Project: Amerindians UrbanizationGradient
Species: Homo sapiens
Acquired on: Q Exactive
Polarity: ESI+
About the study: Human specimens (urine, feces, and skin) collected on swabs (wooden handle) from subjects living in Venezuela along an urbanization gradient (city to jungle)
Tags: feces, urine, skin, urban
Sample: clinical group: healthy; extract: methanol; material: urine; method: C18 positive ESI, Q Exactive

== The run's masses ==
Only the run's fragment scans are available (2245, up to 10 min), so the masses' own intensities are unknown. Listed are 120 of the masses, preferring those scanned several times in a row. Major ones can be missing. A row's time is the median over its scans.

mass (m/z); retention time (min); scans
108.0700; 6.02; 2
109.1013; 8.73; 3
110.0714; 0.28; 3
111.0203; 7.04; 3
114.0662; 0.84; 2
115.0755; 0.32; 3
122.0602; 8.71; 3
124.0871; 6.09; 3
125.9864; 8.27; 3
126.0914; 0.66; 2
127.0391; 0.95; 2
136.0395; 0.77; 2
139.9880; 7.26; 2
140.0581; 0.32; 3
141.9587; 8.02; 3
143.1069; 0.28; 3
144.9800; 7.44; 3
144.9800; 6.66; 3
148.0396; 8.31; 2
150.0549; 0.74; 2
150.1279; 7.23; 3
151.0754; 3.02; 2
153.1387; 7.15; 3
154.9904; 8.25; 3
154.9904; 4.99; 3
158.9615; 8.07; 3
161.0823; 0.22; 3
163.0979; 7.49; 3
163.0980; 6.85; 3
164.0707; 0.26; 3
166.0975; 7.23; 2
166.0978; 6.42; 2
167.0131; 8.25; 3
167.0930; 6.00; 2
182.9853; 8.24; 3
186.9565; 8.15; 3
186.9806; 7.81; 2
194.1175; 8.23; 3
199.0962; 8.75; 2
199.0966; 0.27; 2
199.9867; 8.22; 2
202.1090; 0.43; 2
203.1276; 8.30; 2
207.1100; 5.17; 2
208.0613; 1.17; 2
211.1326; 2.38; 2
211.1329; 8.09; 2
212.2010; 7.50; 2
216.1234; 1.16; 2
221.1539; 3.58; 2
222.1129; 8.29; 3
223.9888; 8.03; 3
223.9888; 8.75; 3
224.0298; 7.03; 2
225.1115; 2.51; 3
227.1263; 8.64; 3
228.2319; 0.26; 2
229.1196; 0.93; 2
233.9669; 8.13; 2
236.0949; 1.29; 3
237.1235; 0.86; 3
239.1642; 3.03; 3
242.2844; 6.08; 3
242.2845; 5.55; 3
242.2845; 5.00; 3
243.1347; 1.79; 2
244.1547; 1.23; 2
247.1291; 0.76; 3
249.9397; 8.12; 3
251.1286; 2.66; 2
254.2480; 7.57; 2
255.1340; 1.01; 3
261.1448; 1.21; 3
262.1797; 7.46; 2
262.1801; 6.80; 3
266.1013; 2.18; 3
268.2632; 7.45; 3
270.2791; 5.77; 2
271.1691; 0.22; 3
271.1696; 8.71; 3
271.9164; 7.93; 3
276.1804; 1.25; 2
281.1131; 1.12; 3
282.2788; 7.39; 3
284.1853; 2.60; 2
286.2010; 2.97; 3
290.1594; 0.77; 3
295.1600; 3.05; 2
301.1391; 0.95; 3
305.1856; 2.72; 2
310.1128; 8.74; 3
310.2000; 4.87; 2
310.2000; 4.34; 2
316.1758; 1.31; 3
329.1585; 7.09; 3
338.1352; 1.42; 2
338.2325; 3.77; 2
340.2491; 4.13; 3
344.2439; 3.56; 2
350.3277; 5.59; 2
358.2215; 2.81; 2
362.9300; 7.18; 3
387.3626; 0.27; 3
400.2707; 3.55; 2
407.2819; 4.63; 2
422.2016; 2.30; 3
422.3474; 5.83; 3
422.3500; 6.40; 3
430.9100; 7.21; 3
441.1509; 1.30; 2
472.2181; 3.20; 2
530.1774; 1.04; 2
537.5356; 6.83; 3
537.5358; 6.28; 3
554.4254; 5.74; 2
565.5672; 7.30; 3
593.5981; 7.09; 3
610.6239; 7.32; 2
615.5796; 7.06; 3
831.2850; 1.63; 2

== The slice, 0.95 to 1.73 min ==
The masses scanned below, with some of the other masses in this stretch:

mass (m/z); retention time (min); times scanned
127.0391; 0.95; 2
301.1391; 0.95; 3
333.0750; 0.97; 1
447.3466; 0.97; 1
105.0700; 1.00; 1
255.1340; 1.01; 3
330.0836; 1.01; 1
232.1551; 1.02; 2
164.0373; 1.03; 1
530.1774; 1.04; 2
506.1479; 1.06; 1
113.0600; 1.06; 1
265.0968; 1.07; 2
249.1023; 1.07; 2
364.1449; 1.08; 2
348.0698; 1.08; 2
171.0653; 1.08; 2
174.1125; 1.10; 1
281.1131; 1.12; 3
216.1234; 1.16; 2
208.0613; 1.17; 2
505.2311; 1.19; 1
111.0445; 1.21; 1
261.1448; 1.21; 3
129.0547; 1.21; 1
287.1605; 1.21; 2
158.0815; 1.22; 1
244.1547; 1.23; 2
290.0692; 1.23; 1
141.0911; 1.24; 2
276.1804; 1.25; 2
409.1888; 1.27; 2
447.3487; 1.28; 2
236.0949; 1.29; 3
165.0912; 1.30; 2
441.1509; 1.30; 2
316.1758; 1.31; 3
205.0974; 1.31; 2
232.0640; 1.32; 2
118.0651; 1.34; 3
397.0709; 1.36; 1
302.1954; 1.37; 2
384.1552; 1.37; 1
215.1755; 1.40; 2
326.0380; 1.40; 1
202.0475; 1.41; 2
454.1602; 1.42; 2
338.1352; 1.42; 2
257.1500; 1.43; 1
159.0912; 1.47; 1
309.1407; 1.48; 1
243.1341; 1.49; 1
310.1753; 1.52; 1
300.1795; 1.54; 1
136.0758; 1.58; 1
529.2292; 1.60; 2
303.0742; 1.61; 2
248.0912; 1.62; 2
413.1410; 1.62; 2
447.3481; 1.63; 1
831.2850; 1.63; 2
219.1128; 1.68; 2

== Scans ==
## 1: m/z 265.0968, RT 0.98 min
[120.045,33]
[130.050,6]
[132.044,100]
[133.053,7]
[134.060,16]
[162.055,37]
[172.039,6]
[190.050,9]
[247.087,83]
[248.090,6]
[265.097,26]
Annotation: Likely formula C16H12N2O2 ([M+H]+, ion C16H13N2O2+).
Ranked candidates for C16H12N2O2 [M+H]+: 2-(3-oxo-1,2-dihydroindol-2-yl)-1,2-dihydroindol-3-one, O=C1c2ccccc2NC1C1Nc2ccccc2C1=O, p=11%; 1-(3-oxo-1,2-dihydroindol-2-yl)-2H-indol-3-one, O=C1CN(C2Nc3ccccc3C2=O)c2ccccc21, p=3%; not listed, p=86%
Peaks: 265.097 precursor; 247.087 C16H11N2O+; 172.039 C10H6NO2+; 162.055 C9H8NO2+; 134.060 C8H8NO+; 132.044 C8H6NO+; 120.045 C7H6NO+

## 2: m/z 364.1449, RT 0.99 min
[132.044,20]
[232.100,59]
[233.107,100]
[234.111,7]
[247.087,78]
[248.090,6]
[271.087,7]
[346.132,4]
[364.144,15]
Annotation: Likely formula C24H17N3O ([M+H]+, ion C24H18N3O+). Class: Indoles and derivatives.
Peaks: 364.144 precursor; 271.087 C18H11N2O+; 247.087 C16H11N2O+; 233.107 C16H13N2+; 232.100 C16H12N2+•; 132.044 C8H6NO+

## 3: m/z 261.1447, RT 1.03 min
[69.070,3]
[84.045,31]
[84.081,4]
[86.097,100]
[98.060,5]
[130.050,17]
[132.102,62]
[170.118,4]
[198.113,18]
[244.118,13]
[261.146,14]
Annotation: C11H20N2O5, seen as [M+H]+. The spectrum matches gamma-Glutamylleucine, CC(C)CC(N=C(O)CCC(N)C(=O)O)C(=O)O (MSI level 2). No standard was run, so an isomer is possible.
Peaks: 261.146 precursor; 244.118 C11H18NO5+; 198.113 C10H16NO3+; 170.118 C9H16NO2+; 132.102 C6H14NO2+; 130.050 C5H8NO3+; 86.097 C5H12N+; 84.045 C4H6NO+

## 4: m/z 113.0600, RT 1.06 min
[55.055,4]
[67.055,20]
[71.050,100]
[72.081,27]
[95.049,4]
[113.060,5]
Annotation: Ion formula C6H9O2+; adduct and structure open. May be an in-source fragment.
Peaks: 113.060 precursor; 71.050 C4H7O+; 67.055 C5H7+

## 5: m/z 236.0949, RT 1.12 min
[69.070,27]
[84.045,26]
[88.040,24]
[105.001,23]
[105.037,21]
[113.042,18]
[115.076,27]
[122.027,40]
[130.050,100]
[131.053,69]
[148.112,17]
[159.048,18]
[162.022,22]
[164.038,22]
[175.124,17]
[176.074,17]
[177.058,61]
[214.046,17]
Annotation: Likely formula C9H17NO4S ([M+H]+, ion C9H18NO4S+).
Ranked candidates for C9H17NO4S [M+H]+: 2-acetamido-3-(4-hydroxybutan-2-ylsulfanyl)propanoic acid, CC(=O)NC(CSC(C)CCO)C(=O)O, p=12%; CC(=O)NC(CSCC(C)CO)C(=O)O, p=5%; not listed, p=83%
Peaks: 177.058 C7H13O3S+; 176.074 C7H14NO2S+; 164.038 C5H10NO3S+; 162.022 C5H8NO3S+; 159.048 C7H11O2S+; 131.053 C6H11OS+; 130.050 C5H8NO3+; 122.027 C3H8NO2S+; 115.076 C6H11O2+; 113.042 C6H9S+; 105.037 C4H9OS+; 105.001 C3H5O2S+; 88.040 C3H6NO2+; 84.045 C4H6NO+; 69.070 C5H9+

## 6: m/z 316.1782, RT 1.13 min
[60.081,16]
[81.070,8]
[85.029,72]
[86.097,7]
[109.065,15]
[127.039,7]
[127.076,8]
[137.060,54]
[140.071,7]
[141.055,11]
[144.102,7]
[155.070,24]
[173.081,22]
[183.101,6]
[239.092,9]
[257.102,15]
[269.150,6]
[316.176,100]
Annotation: Likely formula C15H25NO6 ([M+H]+, ion C15H26NO6+).
Peaks: 316.176 precursor; 257.102 C12H17O6+; 239.092 C12H15O5+; 183.101 C10H15O3+; 173.081 C8H13O4+; 155.070 C8H11O3+; 144.102 C7H14NO2+; 141.055 C7H9O3+; 140.071 C7H10NO2+; 137.060 C8H9O2+; 127.076 C7H11O2+; 127.039 C6H7O3+; 109.065 C7H9O+; 86.097 C5H12N+; 85.029 C4H5O2+; 81.070 C6H9+; 60.081 C3H10N+

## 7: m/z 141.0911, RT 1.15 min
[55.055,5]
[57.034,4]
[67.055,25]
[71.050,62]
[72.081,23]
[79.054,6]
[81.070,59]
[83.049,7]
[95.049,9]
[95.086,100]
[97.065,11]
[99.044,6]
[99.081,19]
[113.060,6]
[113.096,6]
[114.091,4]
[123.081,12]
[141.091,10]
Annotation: Ion formula C8H13O2+; adduct and structure open.
Peaks: 141.091 precursor; 123.081 C8H11O+; 113.096 C7H13O+; 113.060 C6H9O2+; 99.081 C6H11O+; 99.044 C5H7O2+; 97.065 C6H9O+; 95.086 C7H11+; 95.049 C6H7O+; 83.049 C5H7O+; 81.070 C6H9+; 79.054 C6H7+; 71.050 C4H7O+; 67.055 C5H7+; 57.034 C3H5O+; 55.055 C4H7+

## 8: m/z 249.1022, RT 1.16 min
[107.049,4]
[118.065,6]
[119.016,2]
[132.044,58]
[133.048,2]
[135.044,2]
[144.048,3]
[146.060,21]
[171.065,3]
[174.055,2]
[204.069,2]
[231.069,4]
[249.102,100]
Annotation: Likely formula C16H12N2O ([M+H]+, ion C16H13N2O+).
Ranked candidates for C16H12N2O [M+H]+: 2-(1H-indol-3-yl)-1,2-dihydroindol-3-one, O=C1c2ccccc2NC1c1c[nH]c2ccccc12, p=33%; 3-(1H-indol-3-yl)-1,3-dihydroindol-2-one, OC1=Nc2ccccc2C1c1c[nH]c2ccccc12 (in silico), p=4%; 2-(1H-indol-3-ylmethylideneamino)benzaldehyde, O=Cc1ccccc1N=Cc1c[nH]c2ccccc12, p=4%; not listed, p=59%
Peaks: 249.102 precursor; 146.060 C9H8NO+; 132.044 C8H6NO+; 118.065 C8H8N+; 107.049 C7H7O+

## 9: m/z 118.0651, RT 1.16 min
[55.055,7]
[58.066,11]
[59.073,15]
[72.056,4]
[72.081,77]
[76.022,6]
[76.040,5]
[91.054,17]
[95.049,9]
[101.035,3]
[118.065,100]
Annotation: Ion formula C8H8N+; adduct and structure open.

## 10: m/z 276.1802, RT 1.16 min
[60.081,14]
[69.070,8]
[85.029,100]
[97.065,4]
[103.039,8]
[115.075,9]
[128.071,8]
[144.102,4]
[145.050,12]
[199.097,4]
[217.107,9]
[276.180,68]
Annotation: Lipid: CAR 6:0;O (C13H25NO5, [M+H]+). The places of the oxygens and of any double bond are not determined.
Peaks: 276.180 precursor; 217.107 C10H17O5+; 145.050 C6H9O4+; 128.071 C6H10NO2+; 115.075 C6H11O2+; 103.039 C4H7O3+; 85.029 C4H5O2+; 69.070 C5H9+; 60.081 C3H10N+

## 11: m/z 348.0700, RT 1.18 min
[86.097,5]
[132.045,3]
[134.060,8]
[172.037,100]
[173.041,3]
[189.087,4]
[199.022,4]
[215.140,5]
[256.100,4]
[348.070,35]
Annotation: Likely formula C14H15NO8 ([M+Na]+, ion C14H15NNaO8+).
Ranked candidates for C14H15NO8 [M+Na]+: Dihyroxy-1H-indole glucuronide I, O=C(O)C1OC(Oc2cc3[nH]ccc3cc2O)C(O)C(O)C1O, p=8%; O=C1Nc2ccccc2C1OC1OC(C(=O)O)C(O)C(O)C1O (in silico), p=5%; not listed, p=87%
Peaks: 348.070 precursor; 172.037 C8H7NNaO2+; 134.060 C8H8NO+

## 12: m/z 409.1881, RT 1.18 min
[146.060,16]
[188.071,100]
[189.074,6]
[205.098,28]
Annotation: Ion formula C22H25N4O4+; adduct and structure open.
Peaks: 205.098 C11H13N2O2+; 188.071 C11H10NO2+; 146.060 C9H8NO+

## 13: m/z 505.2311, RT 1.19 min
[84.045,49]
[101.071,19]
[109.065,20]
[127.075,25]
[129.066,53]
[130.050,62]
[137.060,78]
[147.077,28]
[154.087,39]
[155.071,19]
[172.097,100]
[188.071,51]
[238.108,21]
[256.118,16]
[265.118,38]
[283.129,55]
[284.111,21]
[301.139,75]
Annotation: Likely formula C24H32N4O8 ([M+H]+, ion C24H33N4O8+). Class: Carboxylic acids and derivatives.
Peaks: 301.139 C13H21N2O6+; 284.111 C8H18N3O8+; 283.129 C13H19N2O5+; 265.118 C13H17N2O4+; 256.118 C12H18NO5+; 238.108 C12H16NO4+; 188.071 C11H10NO2+; 172.097 C8H14NO3+; 155.071 C8H11O3+; 154.087 C8H12NO2+; 147.077 C5H11N2O3+; 137.060 C8H9O2+; 130.050 C5H8NO3+; 129.066 C5H9N2O2+; 127.075 C7H11O2+; 109.065 C7H9O+; 101.071 C4H9N2O+; 84.045 C4H6NO+

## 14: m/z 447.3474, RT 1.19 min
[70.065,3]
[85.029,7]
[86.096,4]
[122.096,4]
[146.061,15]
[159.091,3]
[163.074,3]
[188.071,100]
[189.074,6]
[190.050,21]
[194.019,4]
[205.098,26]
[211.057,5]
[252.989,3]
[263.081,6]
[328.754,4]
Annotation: Tentative composition C28H47O4+. A better scan would help confirm this. Some main peaks are unassigned, so the spectrum may be mixed.

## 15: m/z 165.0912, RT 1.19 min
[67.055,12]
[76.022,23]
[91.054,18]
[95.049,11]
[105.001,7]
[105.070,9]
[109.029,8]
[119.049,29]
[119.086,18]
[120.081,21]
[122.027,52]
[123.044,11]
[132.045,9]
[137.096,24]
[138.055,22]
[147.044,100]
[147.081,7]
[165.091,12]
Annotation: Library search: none. Formula: undetermined. Mass differences fit CO to 137.096, C3H6 to 123.044, CH2O2 to 119.086, C2H6O to 119.049. Fragments with one fitting formula: 120.081 C8H10N+, 119.086 C9H11+, 105.070 C8H9+, 91.054 C7H7+, 67.055 C5H7+. Possible markers: 120.081 (phenylalanine immonium), 91.054 (benzyl or tropylium).

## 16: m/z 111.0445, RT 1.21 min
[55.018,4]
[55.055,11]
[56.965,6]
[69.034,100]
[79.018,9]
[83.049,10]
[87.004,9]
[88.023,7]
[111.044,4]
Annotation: Ion formula C6H7O2+; adduct and structure open. May be an in-source fragment.
Peaks: 111.044 precursor; 83.049 C5H7O+; 79.018 C5H3O+; 69.034 C4H5O+; 55.055 C4H7+

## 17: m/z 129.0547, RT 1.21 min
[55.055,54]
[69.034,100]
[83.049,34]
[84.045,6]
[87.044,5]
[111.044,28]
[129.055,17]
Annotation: Ion formula C6H9O3+; adduct and structure open. May be an in-source fragment.
Peaks: 129.055 precursor; 111.044 C6H7O2+; 87.044 C4H7O2+; 83.049 C5H7O+; 69.034 C4H5O+; 55.055 C4H7+

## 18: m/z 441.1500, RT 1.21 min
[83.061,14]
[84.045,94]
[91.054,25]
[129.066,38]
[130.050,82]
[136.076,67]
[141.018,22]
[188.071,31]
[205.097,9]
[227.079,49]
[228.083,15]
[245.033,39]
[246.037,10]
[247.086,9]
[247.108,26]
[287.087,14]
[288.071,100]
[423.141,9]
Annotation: Likely formula C19H24N2O10 ([M+H]+, ion C19H25N2O10+).
Ranked candidates for C19H24N2O10 [M+H]+: NC(=O)CCC(NC(=O)Cc1ccccc1)C(=O)OC1OC(C(=O)O)C(O)C(O)C1O (in silico), p=13%; not listed, p=87%
Peaks: 423.141 C19H23N2O9+; 288.071 C11H14NO8+; 287.087 C11H15N2O7+; 247.108 C13H15N2O3+; 247.086 C16H11N2O+; 245.033 C12H7NO5+•; 227.079 C10H13NO5+•; 205.097 C11H13N2O2+; 188.071 C11H10NO2+; 141.018 C6H5O4+; 136.076 C8H10NO+; 130.050 C5H8NO3+; 129.066 C5H9N2O2+; 91.054 C7H7+; 84.045 C4H6NO+; 83.061 C4H7N2+

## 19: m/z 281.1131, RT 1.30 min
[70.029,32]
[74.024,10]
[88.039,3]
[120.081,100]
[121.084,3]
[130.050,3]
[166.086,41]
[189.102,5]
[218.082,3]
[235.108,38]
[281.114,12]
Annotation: [M+H]+ of C13H16N2O5; best candidate, uncertain: beta-aspartyl-phenylalanine, NC(CC(=O)NC(Cc1ccccc1)C(=O)O)C(=O)O.
Ranked candidates for C13H16N2O5 [M+H]+: beta-aspartyl-phenylalanine, NC(CC(=O)NC(Cc1ccccc1)C(=O)O)C(=O)O, p=62%; Asp-Phe, NC(CC(=O)O)C(=O)NC(Cc1ccccc1)C(=O)O, p=5%; not listed, p=33%
Peaks: 281.114 precursor; 235.108 C12H15N2O3+; 189.102 C11H13N2O+; 166.086 C9H12NO2+; 120.081 C8H10N+; 74.024 C2H4NO2+; 70.029 C3H4NO+

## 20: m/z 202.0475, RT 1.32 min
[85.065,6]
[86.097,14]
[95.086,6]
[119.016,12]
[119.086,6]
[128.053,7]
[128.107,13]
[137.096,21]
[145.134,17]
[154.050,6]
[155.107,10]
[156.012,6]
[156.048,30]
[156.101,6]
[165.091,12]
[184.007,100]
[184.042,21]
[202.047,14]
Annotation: Tentative composition C9H9NNaO3+. This ion alone may not settle the call. Some main peaks are unassigned, so the spectrum may be mixed.

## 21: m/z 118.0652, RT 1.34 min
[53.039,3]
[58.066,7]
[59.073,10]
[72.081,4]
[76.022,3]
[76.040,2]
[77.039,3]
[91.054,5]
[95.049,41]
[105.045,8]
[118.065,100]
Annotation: Ion formula C8H8N+; adduct and structure open.

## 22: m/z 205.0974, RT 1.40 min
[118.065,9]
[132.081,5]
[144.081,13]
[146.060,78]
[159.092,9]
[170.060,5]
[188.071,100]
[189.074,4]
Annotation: Putatively Tryptophan (C11H12N2O2, [M+H]+): NC(Cc1c[nH]c2ccccc12)C(=O)O Could also be O=C(O)CNCc1c[nH]c2ccccc12.
Peaks: 188.071 C11H10NO2+; 170.060 C11H8NO+; 159.092 C10H11N2+; 146.060 C9H8NO+; 144.081 C10H10N+; 132.081 C9H10N+; 118.065 C8H8N+

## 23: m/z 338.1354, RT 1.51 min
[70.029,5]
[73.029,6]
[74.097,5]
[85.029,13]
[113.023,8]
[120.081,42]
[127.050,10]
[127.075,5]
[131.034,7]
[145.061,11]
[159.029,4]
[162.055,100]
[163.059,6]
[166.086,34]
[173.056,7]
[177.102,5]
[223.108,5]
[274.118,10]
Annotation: Tentatively Asp-Gly-Phe, NC(CC(=O)O)C(=O)NCC(=O)NC(Cc1ccccc1)C(=O)O or a related isomer (C15H19N3O6, [M+H]+).
Ranked candidates for C15H19N3O6 [M+H]+: Asp-Gly-Phe, NC(CC(=O)O)C(=O)NCC(=O)NC(Cc1ccccc1)C(=O)O, p=13%; Gly-Asp-Phe, NCC(=O)NC(CC(=O)O)C(=O)NC(Cc1ccccc1)C(=O)O, p=3%; not listed, p=84%
Peaks: 274.118 C14H16N3O3+; 223.108 C11H15N2O3+; 177.102 C10H13N2O+; 173.056 C6H9N2O4+; 166.086 C9H12NO2+; 162.055 C9H8NO2+; 159.029 C6H7O5+; 145.061 C5H9N2O3+; 131.034 C5H7O4+; 127.075 C7H11O2+; 127.050 C5H7N2O2+; 120.081 C8H10N+; 113.023 C5H5O3+; 85.029 C4H5O2+; 74.097 C4H12N+; 73.029 C3H5O2+; 70.029 C3H4NO+

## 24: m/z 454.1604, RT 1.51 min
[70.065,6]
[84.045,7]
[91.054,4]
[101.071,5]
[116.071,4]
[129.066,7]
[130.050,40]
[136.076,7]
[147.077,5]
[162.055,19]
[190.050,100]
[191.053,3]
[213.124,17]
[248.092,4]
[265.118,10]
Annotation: Tentative composition C18H29N3NaO7S+. This ion alone may not settle the call.
Peaks: 265.118 C13H17N2O4+; 213.124 C10H17N2O3+; 190.050 C10H8NO3+; 162.055 C9H8NO2+; 147.077 C5H11N2O3+; 136.076 C8H10NO+; 130.050 C5H8NO3+; 129.066 C5H9N2O2+; 101.071 C4H9N2O+; 84.045 C4H6NO+; 70.065 C4H8N+

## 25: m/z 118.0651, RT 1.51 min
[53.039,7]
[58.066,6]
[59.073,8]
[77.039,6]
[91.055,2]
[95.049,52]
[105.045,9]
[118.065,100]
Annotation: Tentative composition C8H8N+.

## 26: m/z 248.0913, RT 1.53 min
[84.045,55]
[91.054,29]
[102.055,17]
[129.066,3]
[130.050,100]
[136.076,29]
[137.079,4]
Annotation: Tentatively N-Phenylacetylglutamic acid, O=C(O)CCC(NC(=O)Cc1ccccc1)C(=O)O or a related isomer (C13H15NO5, [M+H-H2O]+).
Ranked candidates for C13H15NO5 [M+H-H2O]+: N-Phenylacetylglutamic acid, O=C(O)CCC(NC(=O)Cc1ccccc1)C(=O)O, p=45%; not listed, p=55%
Peaks: 136.076 C8H10NO+; 130.050 C5H8NO3+; 102.055 C4H8NO2+; 91.054 C7H7+; 84.045 C4H6NO+

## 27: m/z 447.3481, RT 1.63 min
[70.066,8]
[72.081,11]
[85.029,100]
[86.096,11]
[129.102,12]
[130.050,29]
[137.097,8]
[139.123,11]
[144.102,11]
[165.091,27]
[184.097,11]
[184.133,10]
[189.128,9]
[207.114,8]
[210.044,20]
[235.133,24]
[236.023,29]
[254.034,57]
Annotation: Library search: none. Formula: undetermined. Fragments with one fitting formula: 144.102 C7H14NO2+, 139.123 C8H15N2+, 137.097 C9H13O+, 130.050 C5H8NO3+, 86.096 C5H12N+, 85.029 C4H5O2+, 72.081 C4H10N+, 70.066 C4H8N+.

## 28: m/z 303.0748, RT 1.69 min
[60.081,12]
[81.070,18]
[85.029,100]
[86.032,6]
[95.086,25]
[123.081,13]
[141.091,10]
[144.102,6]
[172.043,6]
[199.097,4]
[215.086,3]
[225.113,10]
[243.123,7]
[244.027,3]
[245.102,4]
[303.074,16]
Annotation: [M+K]+ of C13H16N2O4, probably Phenylacetylglutamine, NC(=O)CCC(NC(=O)Cc1ccccc1)C(=O)O. This ion alone may not settle the call.
Peaks: 303.074 precursor; 144.102 C7H14NO2+; 141.091 C8H13O2+; 123.081 C8H11O+; 95.086 C7H11+; 85.029 C4H5O2+; 81.070 C6H9+; 60.081 C3H10N+

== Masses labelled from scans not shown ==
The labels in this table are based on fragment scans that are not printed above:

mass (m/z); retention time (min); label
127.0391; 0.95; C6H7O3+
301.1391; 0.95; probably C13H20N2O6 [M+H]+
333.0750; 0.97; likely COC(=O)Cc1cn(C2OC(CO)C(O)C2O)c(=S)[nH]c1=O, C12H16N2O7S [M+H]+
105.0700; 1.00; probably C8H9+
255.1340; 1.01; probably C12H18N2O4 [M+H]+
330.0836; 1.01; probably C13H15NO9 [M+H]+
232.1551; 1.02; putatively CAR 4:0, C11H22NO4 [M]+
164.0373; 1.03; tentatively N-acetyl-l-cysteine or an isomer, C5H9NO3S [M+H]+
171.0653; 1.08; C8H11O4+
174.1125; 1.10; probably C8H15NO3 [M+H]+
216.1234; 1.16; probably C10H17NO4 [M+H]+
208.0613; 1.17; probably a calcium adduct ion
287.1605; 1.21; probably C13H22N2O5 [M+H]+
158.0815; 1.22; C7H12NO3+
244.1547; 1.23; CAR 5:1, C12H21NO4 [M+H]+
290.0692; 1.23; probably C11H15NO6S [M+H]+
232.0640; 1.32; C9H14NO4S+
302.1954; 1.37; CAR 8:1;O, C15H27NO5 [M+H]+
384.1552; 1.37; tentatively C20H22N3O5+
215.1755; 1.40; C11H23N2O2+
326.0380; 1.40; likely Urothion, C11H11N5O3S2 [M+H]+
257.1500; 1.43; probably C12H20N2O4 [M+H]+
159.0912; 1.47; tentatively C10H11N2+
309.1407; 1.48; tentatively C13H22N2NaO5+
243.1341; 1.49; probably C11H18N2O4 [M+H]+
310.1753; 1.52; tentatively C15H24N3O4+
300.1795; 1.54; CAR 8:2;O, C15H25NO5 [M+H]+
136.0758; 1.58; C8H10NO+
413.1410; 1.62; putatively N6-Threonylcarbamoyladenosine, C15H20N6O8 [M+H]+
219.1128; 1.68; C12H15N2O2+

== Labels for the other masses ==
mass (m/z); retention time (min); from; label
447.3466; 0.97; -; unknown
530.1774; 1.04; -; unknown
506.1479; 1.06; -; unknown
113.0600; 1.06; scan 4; C6H9O2+
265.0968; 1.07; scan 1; probably C16H12N2O2 [M+H]+
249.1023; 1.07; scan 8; probably C16H12N2O [M+H]+
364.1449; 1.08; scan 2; probably C24H17N3O [M+H]+
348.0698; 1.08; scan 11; probably C14H15NO8 [M+Na]+
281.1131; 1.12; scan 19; tentatively beta-aspartyl-phenylalanine, C13H16N2O5 [M+H]+
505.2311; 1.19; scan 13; probably C24H32N4O8 [M+H]+
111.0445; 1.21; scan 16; C6H7O2+
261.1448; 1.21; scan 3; putatively gamma-Glutamylleucine or an isomer, C11H20N2O5 [M+H]+
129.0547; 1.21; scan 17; C6H9O3+
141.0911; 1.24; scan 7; C8H13O2+
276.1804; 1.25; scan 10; CAR 6:0;O, C13H25NO5 [M+H]+
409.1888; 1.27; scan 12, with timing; probably [2M+H]+ of the molecule that gives 205.0974 (putatively Tryptophan or an isomer)
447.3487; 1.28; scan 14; tentatively C28H47O4+ (the spectrum may be mixed)
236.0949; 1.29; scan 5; probably C9H17NO4S [M+H]+
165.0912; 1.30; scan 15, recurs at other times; unknown (perhaps background, or a peak's tail)
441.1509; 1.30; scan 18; probably C19H24N2O10 [M+H]+
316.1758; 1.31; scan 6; probably C15H25NO6 [M+H]+
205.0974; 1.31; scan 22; putatively Tryptophan or an isomer, C11H12N2O2 [M+H]+
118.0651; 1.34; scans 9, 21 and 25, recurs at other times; probably C8H8N+ (perhaps background, or a peak's tail)
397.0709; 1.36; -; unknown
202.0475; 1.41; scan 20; tentatively C9H9NNaO3+ (the spectrum may be mixed)
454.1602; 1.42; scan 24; tentatively C18H29N3NaO7S+
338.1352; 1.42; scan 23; tentatively Asp-Gly-Phe or an isomer, C15H19N3O6 [M+H]+
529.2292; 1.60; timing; probably [2M+H]+ of the molecule that gives 303.0742 (likely Phenylacetylglutamine)
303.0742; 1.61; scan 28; likely Phenylacetylglutamine, C13H16N2O4 [M+K]+
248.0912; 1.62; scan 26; tentatively N-Phenylacetylglutamic acid or an isomer, C13H15NO5 [M+H-H2O]+
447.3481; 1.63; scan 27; unknown
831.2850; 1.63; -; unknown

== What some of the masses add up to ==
- At 1.31 min, 2 masses probably come from one molecule, putatively Tryptophan or an isomer (C11H12N2O2): 205.0974 [M+H]+ and 409.1888 [2M+H]+.
- At 1.61 min, 2 masses probably come from one molecule, likely Phenylacetylglutamine (C13H16N2O4): 303.0742 [M+K]+ and 529.2292 [2M+H]+.